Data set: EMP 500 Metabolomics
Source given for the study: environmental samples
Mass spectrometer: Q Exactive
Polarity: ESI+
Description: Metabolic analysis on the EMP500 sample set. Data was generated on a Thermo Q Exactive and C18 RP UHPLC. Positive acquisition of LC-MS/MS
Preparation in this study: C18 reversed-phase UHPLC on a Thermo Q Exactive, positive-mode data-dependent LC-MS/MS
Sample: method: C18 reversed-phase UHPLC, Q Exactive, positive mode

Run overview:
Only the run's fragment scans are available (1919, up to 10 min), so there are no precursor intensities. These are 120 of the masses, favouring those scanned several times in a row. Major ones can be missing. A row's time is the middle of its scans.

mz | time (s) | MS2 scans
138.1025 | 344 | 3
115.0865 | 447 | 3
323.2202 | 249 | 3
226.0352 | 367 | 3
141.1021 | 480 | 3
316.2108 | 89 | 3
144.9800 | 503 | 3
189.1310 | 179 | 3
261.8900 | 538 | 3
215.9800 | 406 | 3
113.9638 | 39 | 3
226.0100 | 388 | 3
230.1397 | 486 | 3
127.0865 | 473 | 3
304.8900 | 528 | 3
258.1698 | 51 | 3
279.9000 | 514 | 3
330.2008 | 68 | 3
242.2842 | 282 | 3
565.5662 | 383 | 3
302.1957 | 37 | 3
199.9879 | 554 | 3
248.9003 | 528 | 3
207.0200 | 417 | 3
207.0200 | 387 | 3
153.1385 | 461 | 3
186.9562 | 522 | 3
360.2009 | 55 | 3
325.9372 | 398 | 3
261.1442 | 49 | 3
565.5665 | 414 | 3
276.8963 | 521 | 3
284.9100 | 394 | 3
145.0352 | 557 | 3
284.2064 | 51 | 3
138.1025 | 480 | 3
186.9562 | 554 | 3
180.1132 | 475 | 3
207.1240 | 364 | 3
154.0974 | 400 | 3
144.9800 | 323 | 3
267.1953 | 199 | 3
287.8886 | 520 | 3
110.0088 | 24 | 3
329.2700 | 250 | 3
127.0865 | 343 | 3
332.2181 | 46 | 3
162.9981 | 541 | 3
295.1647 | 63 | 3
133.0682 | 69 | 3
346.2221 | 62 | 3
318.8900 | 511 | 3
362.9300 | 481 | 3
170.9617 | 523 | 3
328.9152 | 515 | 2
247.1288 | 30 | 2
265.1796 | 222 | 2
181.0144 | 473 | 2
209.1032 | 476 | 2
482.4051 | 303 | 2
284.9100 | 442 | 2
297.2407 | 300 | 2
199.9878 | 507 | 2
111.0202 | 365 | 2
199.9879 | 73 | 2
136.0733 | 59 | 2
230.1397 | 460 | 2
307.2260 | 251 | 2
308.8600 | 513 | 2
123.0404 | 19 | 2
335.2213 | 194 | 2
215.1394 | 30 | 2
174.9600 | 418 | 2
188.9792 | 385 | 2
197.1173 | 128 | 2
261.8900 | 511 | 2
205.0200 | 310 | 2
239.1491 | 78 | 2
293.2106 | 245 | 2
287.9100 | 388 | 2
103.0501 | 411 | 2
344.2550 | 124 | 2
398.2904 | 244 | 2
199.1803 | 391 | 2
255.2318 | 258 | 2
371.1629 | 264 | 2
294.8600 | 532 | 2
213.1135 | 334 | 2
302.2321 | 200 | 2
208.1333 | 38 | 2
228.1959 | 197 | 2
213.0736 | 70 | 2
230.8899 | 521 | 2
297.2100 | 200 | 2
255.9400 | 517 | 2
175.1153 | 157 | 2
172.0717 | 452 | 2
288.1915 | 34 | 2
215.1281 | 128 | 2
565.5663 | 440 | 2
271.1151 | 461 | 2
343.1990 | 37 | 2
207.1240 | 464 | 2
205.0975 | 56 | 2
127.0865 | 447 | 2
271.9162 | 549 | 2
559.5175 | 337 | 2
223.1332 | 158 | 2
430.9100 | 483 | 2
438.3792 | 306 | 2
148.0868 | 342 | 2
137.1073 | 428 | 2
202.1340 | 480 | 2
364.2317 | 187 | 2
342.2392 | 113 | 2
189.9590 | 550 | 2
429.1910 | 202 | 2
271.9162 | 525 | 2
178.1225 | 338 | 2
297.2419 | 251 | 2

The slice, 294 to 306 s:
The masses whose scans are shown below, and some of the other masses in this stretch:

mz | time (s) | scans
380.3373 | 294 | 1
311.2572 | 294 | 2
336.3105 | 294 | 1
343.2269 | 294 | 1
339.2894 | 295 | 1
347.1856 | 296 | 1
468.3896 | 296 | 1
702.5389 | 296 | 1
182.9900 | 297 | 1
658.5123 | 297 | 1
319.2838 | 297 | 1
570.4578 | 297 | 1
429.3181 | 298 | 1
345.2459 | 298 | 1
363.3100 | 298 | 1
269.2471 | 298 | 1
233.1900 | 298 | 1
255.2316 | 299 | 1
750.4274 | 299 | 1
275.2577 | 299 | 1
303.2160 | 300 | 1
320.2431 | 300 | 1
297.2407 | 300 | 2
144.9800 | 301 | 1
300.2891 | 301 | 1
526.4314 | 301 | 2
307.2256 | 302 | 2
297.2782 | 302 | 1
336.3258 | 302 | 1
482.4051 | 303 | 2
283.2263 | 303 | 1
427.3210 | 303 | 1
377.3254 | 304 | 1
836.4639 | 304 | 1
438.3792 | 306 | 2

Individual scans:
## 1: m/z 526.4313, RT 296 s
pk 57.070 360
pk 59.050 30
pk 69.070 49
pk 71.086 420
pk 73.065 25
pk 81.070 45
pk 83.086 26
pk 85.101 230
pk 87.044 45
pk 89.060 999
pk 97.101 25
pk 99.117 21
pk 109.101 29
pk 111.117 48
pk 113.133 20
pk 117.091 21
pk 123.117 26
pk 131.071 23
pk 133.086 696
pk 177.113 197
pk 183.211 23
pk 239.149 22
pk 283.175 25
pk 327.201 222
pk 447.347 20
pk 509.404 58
Tentatively CCCCCCCCCCCCCOCCOCCOCCOCCOCCOCCOCCO or a related isomer (C27H56O8, [M+NH4]+). (p = 0.69). Likely class: Organooxygen compounds.
Peaks:
- 57.070 C4H9+
- 69.070 C5H9+
- 71.086 C5H11+
- 81.070 C6H9+
- 85.101 C6H13+
- 87.044 C4H7O2+
- 111.117 C8H15+
- 327.201 C14H31O8+
- 509.404 C27H57O8+

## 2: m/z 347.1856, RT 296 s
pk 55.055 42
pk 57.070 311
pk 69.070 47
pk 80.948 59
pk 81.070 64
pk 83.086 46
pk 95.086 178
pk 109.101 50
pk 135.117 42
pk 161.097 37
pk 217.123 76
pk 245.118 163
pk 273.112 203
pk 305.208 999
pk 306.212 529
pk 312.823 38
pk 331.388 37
Ion formula probably C20H27O5+. Much of the strong signal is not assigned to this ion.

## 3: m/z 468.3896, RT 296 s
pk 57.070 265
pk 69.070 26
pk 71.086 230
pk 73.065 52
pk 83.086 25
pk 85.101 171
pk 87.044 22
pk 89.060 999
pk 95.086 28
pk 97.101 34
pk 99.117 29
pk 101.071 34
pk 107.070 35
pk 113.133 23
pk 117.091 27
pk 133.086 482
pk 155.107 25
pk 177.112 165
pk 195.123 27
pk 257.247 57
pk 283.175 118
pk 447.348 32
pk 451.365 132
Tentatively Hexaethylene glycol monododecyl ether, CCCCCCCCCCCCOCCOCCOCCOCCOCCOCCO or a related isomer (C24H50O7, [M+NH4]+). (p = 0.57).
Peaks:
- 57.070 C4H9+
- 71.086 C5H11+
- 73.065 C4H9O+
- 85.101 C6H13+
- 257.247 C16H33O2+
- 283.175 C12H27O7+
- 451.365 C24H51O7+

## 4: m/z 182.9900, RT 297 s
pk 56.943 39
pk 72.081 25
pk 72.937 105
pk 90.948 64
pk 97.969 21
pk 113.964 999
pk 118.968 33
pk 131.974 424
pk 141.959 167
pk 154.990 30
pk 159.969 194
Likely inorganic or metal-containing ion. (p = 0.80)

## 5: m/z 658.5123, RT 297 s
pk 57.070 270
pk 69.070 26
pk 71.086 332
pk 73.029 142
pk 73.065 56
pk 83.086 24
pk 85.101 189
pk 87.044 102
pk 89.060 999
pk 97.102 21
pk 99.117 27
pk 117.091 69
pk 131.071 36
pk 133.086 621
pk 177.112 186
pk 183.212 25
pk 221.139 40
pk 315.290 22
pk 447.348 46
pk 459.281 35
Tentatively C13-Alcohol-10-ethoxylate, CCCCCCCCCCCCCOCCOCCOCCOCCOCCOCCOCCOCCOCCOCCO or a related isomer (C33H68O11, [M+NH4]+). (p = 0.53).
Peaks:
- 57.070 C4H9+
- 71.086 C5H11+
- 73.029 C3H5O2+
- 73.065 C4H9O+
- 85.101 C6H13+
- 87.044 C4H7O2+
- 89.060 C4H9O2+
- 117.091 C6H13O2+
- 133.086 C6H13O3+
- 177.112 C8H17O4+
- 221.139 C10H21O5+
Structure candidates for C33H68O11 [M+NH4]+, most likely first:
- C13-Alcohol-10-ethoxylate, CCCCCCCCCCCCCOCCOCCOCCOCCOCCOCCOCCOCCOCCOCCO 38%
- CC(C)CCCCCCCCCCOCCOCCOCCOCCOCCOCCOCCOCCOCCOCCO 4%
- something else 58%

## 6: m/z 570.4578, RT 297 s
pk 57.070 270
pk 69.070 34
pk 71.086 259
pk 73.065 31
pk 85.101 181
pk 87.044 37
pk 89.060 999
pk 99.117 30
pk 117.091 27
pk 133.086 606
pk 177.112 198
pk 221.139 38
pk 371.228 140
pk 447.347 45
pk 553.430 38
Tentatively CCCCCCCCCCCCCOCCOCCOCCOCCOCCOCCOCCOCCO or a related isomer (C29H60O9, [M+NH4]+). (p = 0.52).
Peaks:
- 57.070 C4H9+
- 71.086 C5H11+
- 85.101 C6H13+
- 89.060 C4H9O2+
- 133.086 C6H13O3+
- 177.112 C8H17O4+
- 371.228 C16H35O9+
Structure candidates for C29H60O9 [M+NH4]+, most likely first:
- CCCCCCCCCCCCCOCCOCCOCCOCCOCCOCCOCCOCCO 41%
- CC(C)CCCCCCCCCCOCCOCCOCCOCCOCCOCCOCCOCCO 10%
- something else 49%

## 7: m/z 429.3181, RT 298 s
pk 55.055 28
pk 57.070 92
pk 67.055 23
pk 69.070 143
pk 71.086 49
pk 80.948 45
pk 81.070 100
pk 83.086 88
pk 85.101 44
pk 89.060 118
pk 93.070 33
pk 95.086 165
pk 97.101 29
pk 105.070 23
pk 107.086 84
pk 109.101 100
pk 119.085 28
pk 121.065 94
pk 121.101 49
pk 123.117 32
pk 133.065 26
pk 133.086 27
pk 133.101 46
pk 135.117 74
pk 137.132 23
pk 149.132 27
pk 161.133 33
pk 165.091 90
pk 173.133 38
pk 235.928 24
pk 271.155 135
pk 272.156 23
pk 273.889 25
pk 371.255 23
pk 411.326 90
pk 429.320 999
Ion formula probably C24H45O6+. This scan alone may not settle the call. (p = 0.63).
Peaks:
- 55.055 C4H7+
- 57.070 C4H9+
- 67.055 C5H7+
- 69.070 C5H9+
- 71.086 C5H11+
- 81.070 C6H9+
- 83.086 C6H11+
- 85.101 C6H13+
- 93.070 C7H9+
- 95.086 C7H11+
- 97.101 C7H13+
- 105.070 C8H9+
- 107.086 C8H11+
- 109.101 C8H13+
- 119.085 C9H11+
- 121.065 C8H9O+
- 121.101 C9H13+
- 123.117 C9H15+
- 133.065 C9H9O+
- 133.101 C10H13+
- 135.117 C10H15+
- 137.132 C10H17+
- 149.132 C11H17+
- 161.133 C12H17+
- 165.091 C10H13O2+
- 173.133 C13H17+
- 271.155 C14H23O5+
- 429.320 precursor
Structure candidates for C24H44O6 [M+H]+, most likely first:
- Sorbitan monooleate, CCCCCCCCC=CCCCCCCCC(=O)OCC(O)C1OCC(O)C1O 34%
- CCCCCCCCC=CCCCCCCCC(=O)OC(CO)C1OCC(O)C1O 3%
- something else 63%

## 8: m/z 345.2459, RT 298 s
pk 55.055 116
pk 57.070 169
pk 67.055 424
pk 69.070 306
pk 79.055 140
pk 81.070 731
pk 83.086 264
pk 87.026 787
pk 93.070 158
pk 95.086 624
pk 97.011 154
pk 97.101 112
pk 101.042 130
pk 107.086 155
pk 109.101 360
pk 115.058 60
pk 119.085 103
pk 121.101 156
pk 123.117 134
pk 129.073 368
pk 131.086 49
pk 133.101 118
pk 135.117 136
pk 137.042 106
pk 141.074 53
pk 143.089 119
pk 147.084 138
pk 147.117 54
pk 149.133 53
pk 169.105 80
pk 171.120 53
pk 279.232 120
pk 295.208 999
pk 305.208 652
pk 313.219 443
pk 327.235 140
Likely formula C19H36O3S ([M+H]+, ion C19H37O3S+). (p = 0.82).
Peaks:
- 55.055 C4H7+
- 57.070 C4H9+
- 67.055 C5H7+
- 69.070 C5H9+
- 79.055 C6H7+
- 81.070 C6H9+
- 83.086 C6H11+
- 87.026 C4H7S+
- 93.070 C7H9+
- 95.086 C7H11+
- 97.011 C5H5S+
- 97.101 C7H13+
- 101.042 C5H9S+
- 107.086 C8H11+
- 109.101 C8H13+
- 115.058 C6H11S+
- 119.085 C9H11+
- 121.101 C9H13+
- 123.117 C9H15+
- 129.073 C7H13S+
- 131.086 C10H11+
- 133.101 C10H13+
- 135.117 C10H15+
- 137.042 C8H9S+
- 141.074 C8H13S+
- 143.089 C8H15S+
- 147.084 C7H15OS+
- 147.117 C11H15+
- 149.133 C11H17+
- 169.105 C10H17S+
- 171.120 C10H19S+
- 279.232 C18H31O2+
- 295.208 C18H31OS+
- 313.219 C18H33O2S+
- 327.235 C19H35O2S+

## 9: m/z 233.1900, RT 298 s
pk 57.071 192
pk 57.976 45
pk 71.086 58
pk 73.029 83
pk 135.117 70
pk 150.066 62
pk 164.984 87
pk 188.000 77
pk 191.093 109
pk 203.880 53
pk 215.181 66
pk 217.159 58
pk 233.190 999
Ion formula probably C16H25O+.

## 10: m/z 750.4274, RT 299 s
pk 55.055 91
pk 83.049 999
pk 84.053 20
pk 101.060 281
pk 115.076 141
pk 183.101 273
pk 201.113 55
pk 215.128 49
Ion formula probably C36H64NO15+. Another ion of the same compound would help confirm this. (p = 0.73).
Peaks:
- 55.055 C4H7+
- 83.049 C5H7O+
- 101.060 C5H9O2+
- 115.076 C6H11O2+
- 183.101 C10H15O3+
- 201.113 C10H17O4+
- 215.128 C11H19O4+

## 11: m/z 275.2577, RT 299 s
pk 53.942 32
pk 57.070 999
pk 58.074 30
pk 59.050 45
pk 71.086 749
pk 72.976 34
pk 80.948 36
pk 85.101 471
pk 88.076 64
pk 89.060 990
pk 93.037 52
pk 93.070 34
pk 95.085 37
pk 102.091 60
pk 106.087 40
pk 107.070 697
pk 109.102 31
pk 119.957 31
Likely 2-(2-dodecoxyethoxy)ethanol, CCCCCCCCCCCCOCCOCCO or a close isomer (C16H34O3, [M+H]+). (p = 0.77). Likely class: Organooxygen compounds.
Peaks:
- 57.070 C4H9+
- 59.050 C3H7O+
- 71.086 C5H11+
- 85.101 C6H13+
- 107.070 C4H11O3+

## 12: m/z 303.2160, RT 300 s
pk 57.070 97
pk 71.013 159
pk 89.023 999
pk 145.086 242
Tentatively dibutyl 2-butoxybutanedioate, CCCCOC(=O)CC(OCCCC)C(=O)OCCCC (C16H30O5, [M+H]+). (p = 0.60).
Peaks:
- 57.070 C4H9+
- 71.013 C3H3O2+
- 89.023 C3H5O3+
- 145.086 C7H13O3+
Structure candidates for C16H30O5 [M+H]+, most likely first:
- dibutyl 2-butoxybutanedioate, CCCCOC(=O)CC(OCCCC)C(=O)OCCCC 60%
- bis(2-methylpropyl) 2-(2-methylpropoxy)butanedioate, CC(C)COC(=O)CC(OCC(C)C)C(=O)OCC(C)C 9%
- something else 31%

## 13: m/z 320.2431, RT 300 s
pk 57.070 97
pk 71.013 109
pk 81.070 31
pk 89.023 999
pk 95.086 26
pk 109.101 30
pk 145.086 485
Comes out with scan 12, and together they fit one molecule, C16H30O5, as [M+H]+ there and [M+NH4]+ here. Tentatively dibutyl 2-butoxybutanedioate, CCCCOC(=O)CC(OCCCC)C(=O)OCCCC (C16H30O5, [M+NH4]+). (p = 0.54).
Peaks:
- 57.070 C4H9+
- 71.013 C3H3O2+
- 89.023 C3H5O3+
- 145.086 C7H13O3+
Structure candidates for C16H30O5 [M+NH4]+, most likely first:
- dibutyl 2-butoxybutanedioate, CCCCOC(=O)CC(OCCCC)C(=O)OCCCC 54%
- bis(2-methylpropyl) 2-(2-methylpropoxy)butanedioate, CC(C)COC(=O)CC(OCC(C)C)C(=O)OCC(C)C 15%
- bis(2-methylpropyl) 2-butoxybutanedioate, CCCCOC(CC(=O)OCC(C)C)C(=O)OCC(C)C 4%
- something else 27%

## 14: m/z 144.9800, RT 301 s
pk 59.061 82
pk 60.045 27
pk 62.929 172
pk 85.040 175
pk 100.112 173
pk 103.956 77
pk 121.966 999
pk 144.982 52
Likely inorganic or metal-containing ion. This scan alone may not settle the call. (p = 0.72)

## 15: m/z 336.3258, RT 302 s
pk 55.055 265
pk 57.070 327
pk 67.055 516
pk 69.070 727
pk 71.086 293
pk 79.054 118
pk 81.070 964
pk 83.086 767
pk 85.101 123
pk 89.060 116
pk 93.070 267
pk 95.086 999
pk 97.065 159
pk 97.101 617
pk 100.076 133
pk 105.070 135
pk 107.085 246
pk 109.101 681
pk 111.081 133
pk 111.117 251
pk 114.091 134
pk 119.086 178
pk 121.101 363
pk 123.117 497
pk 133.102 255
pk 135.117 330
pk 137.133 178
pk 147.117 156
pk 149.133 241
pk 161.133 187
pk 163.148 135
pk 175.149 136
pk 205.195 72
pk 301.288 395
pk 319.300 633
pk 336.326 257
Tentatively the lipid FA 22:2 amide (C22H41NO, [M+H]+). (p = 0.61).
Peaks:
- 55.055 C4H7+
- 57.070 C4H9+
- 67.055 C5H7+
- 69.070 C5H9+
- 71.086 C5H11+
- 79.054 C6H7+
- 81.070 C6H9+
- 83.086 C6H11+
- 85.101 C6H13+
- 93.070 C7H9+
- 95.086 C7H11+
- 97.065 C6H9O+
- 97.101 C7H13+
- 100.076 C5H10NO+
- 105.070 C8H9+
- 107.085 C8H11+
- 109.101 C8H13+
- 111.081 C7H11O+
- 111.117 C8H15+
- 114.091 C6H12NO+
- 119.086 C9H11+
- 121.101 C9H13+
- 123.117 C9H15+
- 133.102 C10H13+
- 135.117 C10H15+
- 137.133 C10H17+
- 147.117 C11H15+
- 149.133 C11H17+
- 161.133 C12H17+
- 163.148 C12H19+
- 175.149 C13H19+
- 205.195 C15H25+
- 301.288 C22H37+
- 319.300 C22H39O+
- 336.326 precursor

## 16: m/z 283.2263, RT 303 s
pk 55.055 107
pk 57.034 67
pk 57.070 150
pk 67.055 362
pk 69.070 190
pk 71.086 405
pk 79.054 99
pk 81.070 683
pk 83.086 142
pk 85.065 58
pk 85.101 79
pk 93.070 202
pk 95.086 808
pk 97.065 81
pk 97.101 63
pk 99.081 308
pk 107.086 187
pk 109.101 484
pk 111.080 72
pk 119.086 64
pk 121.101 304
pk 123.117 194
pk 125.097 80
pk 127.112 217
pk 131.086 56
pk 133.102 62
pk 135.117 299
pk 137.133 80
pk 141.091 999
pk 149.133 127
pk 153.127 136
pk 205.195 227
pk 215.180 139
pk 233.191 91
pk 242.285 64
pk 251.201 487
Tentatively the lipid FA 16:2;O methyl ester (C17H30O3, [M+H]+). (p = 0.51).
Peaks:
- 55.055 C4H7+
- 57.034 C3H5O+
- 57.070 C4H9+
- 67.055 C5H7+
- 69.070 C5H9+
- 71.086 C5H11+
- 79.054 C6H7+
- 81.070 C6H9+
- 83.086 C6H11+
- 85.065 C5H9O+
- 85.101 C6H13+
- 93.070 C7H9+
- 95.086 C7H11+
- 97.065 C6H9O+
- 97.101 C7H13+
- 99.081 C6H11O+
- 107.086 C8H11+
- 109.101 C8H13+
- 111.080 C7H11O+
- 119.086 C9H11+
- 121.101 C9H13+
- 123.117 C9H15+
- 125.097 C8H13O+
- 127.112 C8H15O+
- 131.086 C10H11+
- 133.102 C10H13+
- 135.117 C10H15+
- 137.133 C10H17+
- 141.091 C8H13O2+
- 149.133 C11H17+
- 153.127 C10H17O+
- 205.195 C15H25+
- 215.180 C16H23+
- 233.191 C16H25O+
- 251.201 C16H27O2+

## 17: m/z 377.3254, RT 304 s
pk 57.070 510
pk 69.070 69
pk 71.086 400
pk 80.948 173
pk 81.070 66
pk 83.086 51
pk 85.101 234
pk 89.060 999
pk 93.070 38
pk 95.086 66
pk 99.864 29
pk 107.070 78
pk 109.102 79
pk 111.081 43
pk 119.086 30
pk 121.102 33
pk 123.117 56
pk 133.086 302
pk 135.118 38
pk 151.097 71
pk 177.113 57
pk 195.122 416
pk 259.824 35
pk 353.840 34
Tentatively 2-[2-[2-(2-tridecoxyethoxy)ethoxy]ethoxy]ethanol, CCCCCCCCCCCCCOCCOCCOCCOCCO or a related isomer (C21H44O5, [M+H]+). (p = 0.57). Likely class: Organooxygen compounds.
Peaks:
- 57.070 C4H9+
- 69.070 C5H9+
- 71.086 C5H11+
- 81.070 C6H9+
- 83.086 C6H11+
- 85.101 C6H13+
- 95.086 C7H11+
- 107.070 C4H11O3+
- 109.102 C8H13+
- 111.081 C7H11O+
- 123.117 C9H15+
- 151.097 C6H15O4+
- 195.122 C8H19O5+

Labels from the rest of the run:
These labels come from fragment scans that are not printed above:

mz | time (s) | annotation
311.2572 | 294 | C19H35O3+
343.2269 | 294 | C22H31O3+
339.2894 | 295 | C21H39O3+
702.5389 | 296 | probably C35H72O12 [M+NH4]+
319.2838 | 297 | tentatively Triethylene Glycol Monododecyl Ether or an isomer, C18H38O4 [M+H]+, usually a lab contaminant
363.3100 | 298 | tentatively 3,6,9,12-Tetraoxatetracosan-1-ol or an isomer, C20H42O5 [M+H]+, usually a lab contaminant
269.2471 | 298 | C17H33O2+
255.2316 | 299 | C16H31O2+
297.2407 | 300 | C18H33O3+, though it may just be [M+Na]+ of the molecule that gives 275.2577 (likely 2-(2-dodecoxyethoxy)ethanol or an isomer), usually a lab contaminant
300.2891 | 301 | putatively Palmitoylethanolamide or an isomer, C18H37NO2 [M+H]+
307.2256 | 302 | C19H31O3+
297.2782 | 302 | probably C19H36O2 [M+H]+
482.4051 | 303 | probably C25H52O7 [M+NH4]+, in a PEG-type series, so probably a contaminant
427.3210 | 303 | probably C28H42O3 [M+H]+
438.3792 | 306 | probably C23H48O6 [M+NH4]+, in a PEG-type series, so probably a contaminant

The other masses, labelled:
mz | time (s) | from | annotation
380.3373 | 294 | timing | probably [M+NH4]+ of the molecule that gives 363.3100 (tentatively 3,6,9,12-Tetraoxatetracosan-1-ol or an isomer), usually a lab contaminant
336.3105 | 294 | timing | probably [M+NH4]+ of the molecule that gives 319.2838 (tentatively Triethylene Glycol Monododecyl Ether or an isomer), usually a lab contaminant
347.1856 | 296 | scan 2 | tentatively C20H27O5+ (the spectrum may be mixed)
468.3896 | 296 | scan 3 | tentatively Hexaethylene glycol monododecyl ether or an isomer, C24H50O7 [M+NH4]+, usually a lab contaminant
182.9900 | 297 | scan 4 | probably an inorganic or metal-containing ion
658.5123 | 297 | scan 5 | tentatively C13-Alcohol-10-ethoxylate or an isomer, C33H68O11 [M+NH4]+, usually a lab contaminant
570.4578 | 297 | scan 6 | tentatively CCCCCCCCCCCCCOCCOCCOCCOCCOCCOCCOCCOCCO or an isomer, C29H60O9 [M+NH4]+, usually a lab contaminant
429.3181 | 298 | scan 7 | tentatively C24H45O6+
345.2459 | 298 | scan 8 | probably C19H36O3S [M+H]+
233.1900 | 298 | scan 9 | tentatively C16H25O+
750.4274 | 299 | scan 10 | tentatively C36H64NO15+
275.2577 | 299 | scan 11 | likely 2-(2-dodecoxyethoxy)ethanol or an isomer, C16H34O3 [M+H]+, usually a lab contaminant
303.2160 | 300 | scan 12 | tentatively dibutyl 2-butoxybutanedioate, C16H30O5 [M+H]+, usually a lab contaminant
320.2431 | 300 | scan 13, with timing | probably [M+NH4]+ of the molecule that gives 303.2160 (tentatively dibutyl 2-butoxybutanedioate), usually a lab contaminant
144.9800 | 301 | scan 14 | probably an inorganic or metal-containing ion
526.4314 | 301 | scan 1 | tentatively CCCCCCCCCCCCCOCCOCCOCCOCCOCCOCCOCCO or an isomer, C27H56O8 [M+NH4]+, usually a lab contaminant
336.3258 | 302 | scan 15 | tentatively FA 22:2 amide, C22H41NO [M+H]+, usually a lab contaminant
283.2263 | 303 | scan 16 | tentatively FA 16:2;O methyl ester, C17H30O3 [M+H]+
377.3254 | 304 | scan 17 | tentatively 2-[2-[2-(2-tridecoxyethoxy)ethoxy]ethoxy]ethanol or an isomer, C21H44O5 [M+H]+, usually a lab contaminant
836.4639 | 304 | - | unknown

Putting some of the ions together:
- At 297 s, 2 masses probably come from one molecule, tentatively Triethylene Glycol Monododecyl Ether or an isomer (C18H38O4), usually a lab contaminant: 319.2838 [M+H]+ and 336.3105 [M+NH4]+.
- At 298 s, 2 masses probably come from one molecule, tentatively 3,6,9,12-Tetraoxatetracosan-1-ol or an isomer (C20H42O5), usually a lab contaminant: 363.3100 [M+H]+ and 380.3373 [M+NH4]+.
- At 300 s, 2 masses probably come from one molecule, tentatively dibutyl 2-butoxybutanedioate (C16H30O5), usually a lab contaminant: 303.2160 [M+H]+ and 320.2431 [M+NH4]+.